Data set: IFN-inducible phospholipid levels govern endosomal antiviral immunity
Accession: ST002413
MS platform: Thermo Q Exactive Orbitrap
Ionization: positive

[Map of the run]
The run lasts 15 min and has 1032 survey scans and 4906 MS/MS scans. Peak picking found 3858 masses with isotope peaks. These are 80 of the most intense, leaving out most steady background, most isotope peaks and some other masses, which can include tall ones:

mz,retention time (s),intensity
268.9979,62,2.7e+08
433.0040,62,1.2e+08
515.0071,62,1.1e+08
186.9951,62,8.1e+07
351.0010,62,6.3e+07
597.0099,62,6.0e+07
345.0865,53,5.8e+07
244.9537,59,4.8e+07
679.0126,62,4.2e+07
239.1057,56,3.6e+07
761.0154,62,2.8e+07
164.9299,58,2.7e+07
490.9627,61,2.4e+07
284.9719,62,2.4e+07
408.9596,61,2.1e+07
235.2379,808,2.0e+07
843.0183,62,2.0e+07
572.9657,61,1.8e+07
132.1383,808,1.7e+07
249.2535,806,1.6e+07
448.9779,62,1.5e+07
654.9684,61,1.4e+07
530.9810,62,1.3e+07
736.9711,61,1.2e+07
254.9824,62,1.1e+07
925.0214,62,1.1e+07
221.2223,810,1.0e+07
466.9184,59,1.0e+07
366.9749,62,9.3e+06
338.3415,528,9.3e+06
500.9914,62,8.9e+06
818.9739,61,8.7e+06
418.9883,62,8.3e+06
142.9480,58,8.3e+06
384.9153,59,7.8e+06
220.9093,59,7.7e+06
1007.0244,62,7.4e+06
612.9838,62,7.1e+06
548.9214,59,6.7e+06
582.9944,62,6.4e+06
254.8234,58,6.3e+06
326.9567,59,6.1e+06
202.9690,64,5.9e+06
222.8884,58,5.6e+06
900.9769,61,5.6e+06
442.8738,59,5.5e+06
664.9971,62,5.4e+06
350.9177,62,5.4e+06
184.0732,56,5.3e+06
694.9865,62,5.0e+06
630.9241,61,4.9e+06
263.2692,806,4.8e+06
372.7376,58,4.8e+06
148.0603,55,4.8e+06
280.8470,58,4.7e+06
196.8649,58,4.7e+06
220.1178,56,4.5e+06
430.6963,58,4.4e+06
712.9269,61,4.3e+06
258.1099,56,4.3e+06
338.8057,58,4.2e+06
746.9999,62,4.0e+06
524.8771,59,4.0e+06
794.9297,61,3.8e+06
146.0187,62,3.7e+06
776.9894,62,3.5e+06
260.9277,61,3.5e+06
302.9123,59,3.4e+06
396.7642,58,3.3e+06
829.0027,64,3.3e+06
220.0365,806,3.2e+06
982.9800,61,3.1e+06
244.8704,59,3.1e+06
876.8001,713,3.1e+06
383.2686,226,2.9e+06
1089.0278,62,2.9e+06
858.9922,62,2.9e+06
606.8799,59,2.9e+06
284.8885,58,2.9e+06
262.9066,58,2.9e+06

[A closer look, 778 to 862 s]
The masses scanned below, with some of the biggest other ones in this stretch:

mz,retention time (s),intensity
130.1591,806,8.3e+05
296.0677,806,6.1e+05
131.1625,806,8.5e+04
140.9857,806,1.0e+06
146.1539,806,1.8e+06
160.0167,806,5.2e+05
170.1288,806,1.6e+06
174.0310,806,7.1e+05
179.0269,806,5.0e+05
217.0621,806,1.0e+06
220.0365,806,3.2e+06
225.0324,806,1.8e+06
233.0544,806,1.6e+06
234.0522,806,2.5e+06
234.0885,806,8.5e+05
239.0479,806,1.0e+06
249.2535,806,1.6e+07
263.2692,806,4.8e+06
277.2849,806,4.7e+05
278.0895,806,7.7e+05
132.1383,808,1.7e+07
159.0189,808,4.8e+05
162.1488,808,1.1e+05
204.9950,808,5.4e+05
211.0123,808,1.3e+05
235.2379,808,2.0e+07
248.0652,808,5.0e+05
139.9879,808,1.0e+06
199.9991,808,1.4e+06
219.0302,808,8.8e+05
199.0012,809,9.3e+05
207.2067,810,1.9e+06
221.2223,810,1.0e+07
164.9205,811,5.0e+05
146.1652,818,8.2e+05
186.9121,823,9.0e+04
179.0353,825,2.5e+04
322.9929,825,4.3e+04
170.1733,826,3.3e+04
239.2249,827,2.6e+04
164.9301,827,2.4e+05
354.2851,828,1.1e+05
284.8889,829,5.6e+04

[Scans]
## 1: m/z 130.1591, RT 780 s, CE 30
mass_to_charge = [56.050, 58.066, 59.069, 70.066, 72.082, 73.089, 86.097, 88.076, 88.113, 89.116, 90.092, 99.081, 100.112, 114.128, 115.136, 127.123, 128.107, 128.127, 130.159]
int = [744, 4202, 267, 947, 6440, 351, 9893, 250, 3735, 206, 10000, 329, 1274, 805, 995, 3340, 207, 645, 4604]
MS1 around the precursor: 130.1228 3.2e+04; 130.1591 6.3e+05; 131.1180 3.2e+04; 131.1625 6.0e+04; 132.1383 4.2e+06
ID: Composition C8H20N+; not identified further. Confidence 0.95.
Peaks: 58.066 C3H8N+; 72.082 C4H10N+; 86.097 C5H12N+; 88.113 C5H14N+; 100.112 C6H14N+; 114.128 C7H16N+; 130.159 C8H20N+ (precursor)
Candidates for C8H20N [M]+, with the chance of each: diethyl-methyl-propylazanium, CCC[N+](C)(CC)CC, p=0.06; Tetraethylammonium, CC[N+](CC)(CC)CC, p=0.04; something else, p=0.90

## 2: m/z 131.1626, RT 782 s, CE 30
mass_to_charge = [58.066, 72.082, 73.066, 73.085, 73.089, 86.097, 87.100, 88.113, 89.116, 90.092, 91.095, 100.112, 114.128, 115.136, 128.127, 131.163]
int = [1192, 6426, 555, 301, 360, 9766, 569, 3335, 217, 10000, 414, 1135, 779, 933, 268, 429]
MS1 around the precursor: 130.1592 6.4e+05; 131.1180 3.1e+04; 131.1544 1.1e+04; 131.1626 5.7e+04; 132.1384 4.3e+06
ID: Composition C8H20N+; not identified further. The selected precursor is its M+1 isotope peak. Confidence 0.91.

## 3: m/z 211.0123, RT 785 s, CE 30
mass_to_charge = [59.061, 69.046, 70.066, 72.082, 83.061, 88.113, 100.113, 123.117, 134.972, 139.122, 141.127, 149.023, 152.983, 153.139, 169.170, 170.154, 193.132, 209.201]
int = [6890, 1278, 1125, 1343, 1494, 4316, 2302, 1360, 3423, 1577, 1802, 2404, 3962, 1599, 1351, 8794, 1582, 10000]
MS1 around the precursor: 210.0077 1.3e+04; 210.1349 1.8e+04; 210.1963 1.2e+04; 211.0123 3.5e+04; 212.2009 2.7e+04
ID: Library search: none. No formula scored well. The spectrum may be mixed.

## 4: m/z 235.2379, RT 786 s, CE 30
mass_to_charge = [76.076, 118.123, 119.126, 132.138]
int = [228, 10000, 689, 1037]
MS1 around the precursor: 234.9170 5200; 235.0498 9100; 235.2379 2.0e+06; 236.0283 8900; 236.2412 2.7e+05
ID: Tentative composition C12H31N2O2+. The call may need more than this one scan. Confidence 0.67.
Peaks: 118.123 C6H16NO+; 132.138 C7H18NO+

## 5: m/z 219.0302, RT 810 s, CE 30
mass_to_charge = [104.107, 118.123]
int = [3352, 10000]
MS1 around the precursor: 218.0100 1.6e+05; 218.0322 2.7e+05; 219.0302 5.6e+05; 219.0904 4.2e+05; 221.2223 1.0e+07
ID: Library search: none. No formula scored well. The spectrum may be mixed.

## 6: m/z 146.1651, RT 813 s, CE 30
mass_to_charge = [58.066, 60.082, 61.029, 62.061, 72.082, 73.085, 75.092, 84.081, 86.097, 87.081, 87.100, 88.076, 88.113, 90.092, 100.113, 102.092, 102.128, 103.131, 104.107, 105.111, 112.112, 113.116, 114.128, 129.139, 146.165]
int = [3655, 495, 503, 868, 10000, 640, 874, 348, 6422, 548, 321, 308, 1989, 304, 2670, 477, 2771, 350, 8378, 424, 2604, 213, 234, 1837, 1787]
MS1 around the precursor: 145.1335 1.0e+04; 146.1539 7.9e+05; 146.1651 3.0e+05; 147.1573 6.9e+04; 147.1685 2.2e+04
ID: Likely formula C7H19N3 ([M+H]+, ion C7H20N3+). Confidence 0.97.
Peaks: 58.066 C3H8N+; 60.082 C3H10N+; 72.082 C4H10N+; 75.092 C3H11N2+; 86.097 C5H12N+; 88.113 C5H14N+; 100.113 C6H14N+; 102.128 C6H16N+; 129.139 C7H17N2+; 146.165 C7H20N3+ (precursor)
Candidates for C7H19N3 [M+H]+, with the chance of each: spermidine, NCCCCNCCCN, p=0.49; something else, p=0.51

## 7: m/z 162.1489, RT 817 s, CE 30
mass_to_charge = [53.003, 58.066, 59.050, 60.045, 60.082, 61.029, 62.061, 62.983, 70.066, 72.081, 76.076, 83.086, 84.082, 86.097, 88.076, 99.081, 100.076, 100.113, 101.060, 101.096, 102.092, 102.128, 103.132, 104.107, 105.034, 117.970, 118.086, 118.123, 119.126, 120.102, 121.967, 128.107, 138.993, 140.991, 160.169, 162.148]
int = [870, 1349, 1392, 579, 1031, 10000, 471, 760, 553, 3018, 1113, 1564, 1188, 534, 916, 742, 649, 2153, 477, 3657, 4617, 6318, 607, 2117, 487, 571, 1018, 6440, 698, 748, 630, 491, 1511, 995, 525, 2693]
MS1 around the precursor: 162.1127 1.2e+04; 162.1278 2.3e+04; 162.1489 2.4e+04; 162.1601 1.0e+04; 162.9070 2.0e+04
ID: Composition C8H20NO2+; not identified further. Confidence 0.97.
Peaks: 59.050 C3H7O+; 61.029 C2H5O2+; 83.086 C6H11+; 99.081 C6H11O+; 101.096 C6H13O+; 162.148 C8H20NO2+ (precursor)

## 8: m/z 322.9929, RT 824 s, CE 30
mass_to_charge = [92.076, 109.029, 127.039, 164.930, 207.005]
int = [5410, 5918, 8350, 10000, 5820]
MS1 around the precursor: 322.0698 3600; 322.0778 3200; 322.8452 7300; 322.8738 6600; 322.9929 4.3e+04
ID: Composition C6H13O11P2+; not identified further. This scan alone may not settle the call.

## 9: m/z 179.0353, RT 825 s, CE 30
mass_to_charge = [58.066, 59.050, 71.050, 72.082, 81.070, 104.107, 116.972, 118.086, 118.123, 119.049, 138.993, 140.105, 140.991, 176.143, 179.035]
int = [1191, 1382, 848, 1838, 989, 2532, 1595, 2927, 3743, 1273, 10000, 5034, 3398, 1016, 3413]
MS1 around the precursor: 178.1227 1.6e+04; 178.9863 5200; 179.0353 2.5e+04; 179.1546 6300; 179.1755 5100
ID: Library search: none. No formula scored well. By mass alone: 119.049 C8H7O+. The spectrum may be mixed.

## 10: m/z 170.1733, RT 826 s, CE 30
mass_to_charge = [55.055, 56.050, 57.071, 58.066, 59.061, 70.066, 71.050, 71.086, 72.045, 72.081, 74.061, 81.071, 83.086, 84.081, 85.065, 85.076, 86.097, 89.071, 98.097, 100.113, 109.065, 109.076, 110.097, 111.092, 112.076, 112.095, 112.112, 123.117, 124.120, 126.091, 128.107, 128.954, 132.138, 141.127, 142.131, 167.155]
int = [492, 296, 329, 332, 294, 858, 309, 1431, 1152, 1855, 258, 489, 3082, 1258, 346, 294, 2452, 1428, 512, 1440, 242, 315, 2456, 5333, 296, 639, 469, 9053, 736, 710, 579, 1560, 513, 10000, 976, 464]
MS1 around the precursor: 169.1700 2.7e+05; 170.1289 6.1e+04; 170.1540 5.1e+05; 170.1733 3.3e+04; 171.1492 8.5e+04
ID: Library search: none. No formula scored well. The spectrum may be mixed.

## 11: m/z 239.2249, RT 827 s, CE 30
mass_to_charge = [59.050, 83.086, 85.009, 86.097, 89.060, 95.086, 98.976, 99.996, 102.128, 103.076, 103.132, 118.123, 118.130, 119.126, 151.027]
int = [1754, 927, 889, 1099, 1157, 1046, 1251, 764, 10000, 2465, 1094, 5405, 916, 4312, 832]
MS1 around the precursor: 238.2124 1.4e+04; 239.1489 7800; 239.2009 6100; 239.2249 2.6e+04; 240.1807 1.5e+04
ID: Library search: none. No formula scored well. By mass alone: 102.128 C6H16N+, 86.097 C5H12N+. The spectrum may be mixed.

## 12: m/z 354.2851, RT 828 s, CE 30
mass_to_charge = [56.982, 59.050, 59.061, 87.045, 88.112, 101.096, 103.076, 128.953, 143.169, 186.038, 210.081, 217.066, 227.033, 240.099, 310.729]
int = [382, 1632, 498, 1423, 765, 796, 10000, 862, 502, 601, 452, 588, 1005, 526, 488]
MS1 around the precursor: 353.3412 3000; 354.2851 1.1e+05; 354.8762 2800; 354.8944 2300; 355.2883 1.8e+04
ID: Likely formula C17H36O6 ([M+NH4]+, ion C17H40NO6+). This scan alone may not settle the call. Confidence 0.88.
Peaks: 59.050 C3H7O+; 87.045 C4H7O2+; 101.096 C6H13O+; 103.076 C5H11O2+
Candidates for C17H36O6 [M+NH4]+, with the chance of each: CCCCOCCOCCOCOCCOCCOCCCC, p=0.38; something else, p=0.62

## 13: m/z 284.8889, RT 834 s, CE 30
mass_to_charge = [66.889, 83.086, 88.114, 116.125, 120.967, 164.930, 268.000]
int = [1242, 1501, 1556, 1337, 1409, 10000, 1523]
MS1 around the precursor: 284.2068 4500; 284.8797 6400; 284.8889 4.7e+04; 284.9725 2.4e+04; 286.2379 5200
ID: Reads as inorganic or metal-containing ion. This scan alone may not settle the call. Confidence 0.78. The spectrum may be mixed.

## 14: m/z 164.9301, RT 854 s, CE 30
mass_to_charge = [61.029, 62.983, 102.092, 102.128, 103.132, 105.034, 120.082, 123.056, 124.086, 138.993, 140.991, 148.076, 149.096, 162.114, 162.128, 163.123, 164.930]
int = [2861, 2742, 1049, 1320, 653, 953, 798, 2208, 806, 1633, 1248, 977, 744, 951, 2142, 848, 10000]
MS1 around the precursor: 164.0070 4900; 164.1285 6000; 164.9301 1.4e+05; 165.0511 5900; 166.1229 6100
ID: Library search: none. No formula scored well.

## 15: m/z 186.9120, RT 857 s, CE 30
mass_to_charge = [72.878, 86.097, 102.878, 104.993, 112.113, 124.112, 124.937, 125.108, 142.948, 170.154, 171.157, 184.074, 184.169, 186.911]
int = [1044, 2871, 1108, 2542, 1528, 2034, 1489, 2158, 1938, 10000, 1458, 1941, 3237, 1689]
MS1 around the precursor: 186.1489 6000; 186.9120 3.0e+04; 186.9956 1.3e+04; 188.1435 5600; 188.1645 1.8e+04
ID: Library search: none. No formula scored well. The spectrum may be mixed.

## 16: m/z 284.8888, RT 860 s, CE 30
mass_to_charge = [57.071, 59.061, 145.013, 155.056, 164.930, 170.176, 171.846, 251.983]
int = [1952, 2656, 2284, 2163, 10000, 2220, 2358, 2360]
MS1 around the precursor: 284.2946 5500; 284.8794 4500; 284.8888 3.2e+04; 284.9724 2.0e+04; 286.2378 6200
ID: Reads as inorganic or metal-containing ion. This scan alone may not settle the call. Confidence 0.78. The spectrum may be mixed.

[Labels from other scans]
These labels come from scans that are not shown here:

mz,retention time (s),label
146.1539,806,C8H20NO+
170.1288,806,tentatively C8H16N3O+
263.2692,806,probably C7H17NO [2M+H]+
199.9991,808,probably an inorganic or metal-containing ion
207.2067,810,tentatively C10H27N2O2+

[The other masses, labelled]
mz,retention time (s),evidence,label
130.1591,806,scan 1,C8H20N+
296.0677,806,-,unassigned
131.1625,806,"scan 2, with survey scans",probably an isotope peak of 130.1591
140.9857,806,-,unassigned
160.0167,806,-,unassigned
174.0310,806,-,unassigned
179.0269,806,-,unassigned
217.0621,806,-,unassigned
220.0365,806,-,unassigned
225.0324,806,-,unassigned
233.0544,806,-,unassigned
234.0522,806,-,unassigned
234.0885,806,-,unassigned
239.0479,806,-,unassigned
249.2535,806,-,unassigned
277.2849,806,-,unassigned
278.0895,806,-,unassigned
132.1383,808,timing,probably [M+H]+ of the molecule that gives 263.2692 (C7H17NO)
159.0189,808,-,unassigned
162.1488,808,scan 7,C8H20NO2+
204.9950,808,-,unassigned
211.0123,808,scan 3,unassigned
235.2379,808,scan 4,tentatively C12H31N2O2+
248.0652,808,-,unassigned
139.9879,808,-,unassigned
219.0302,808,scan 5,unassigned
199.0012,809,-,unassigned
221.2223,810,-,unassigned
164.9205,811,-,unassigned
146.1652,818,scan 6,probably C7H19N3 [M+H]+
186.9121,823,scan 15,unassigned
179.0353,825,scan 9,unassigned
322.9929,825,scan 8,probably C6H13O11P2+
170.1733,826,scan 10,unassigned
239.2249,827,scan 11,unassigned
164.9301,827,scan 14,unassigned
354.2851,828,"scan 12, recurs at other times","probably C17H36O6 [M+NH4]+ (perhaps background, or a peak's tail)"
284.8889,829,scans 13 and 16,probably an inorganic or metal-containing ion

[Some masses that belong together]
- At 806 s, 2 masses probably come from one molecule, C7H17NO: 263.2692 [2M+H]+ and 132.1383 [M+H]+.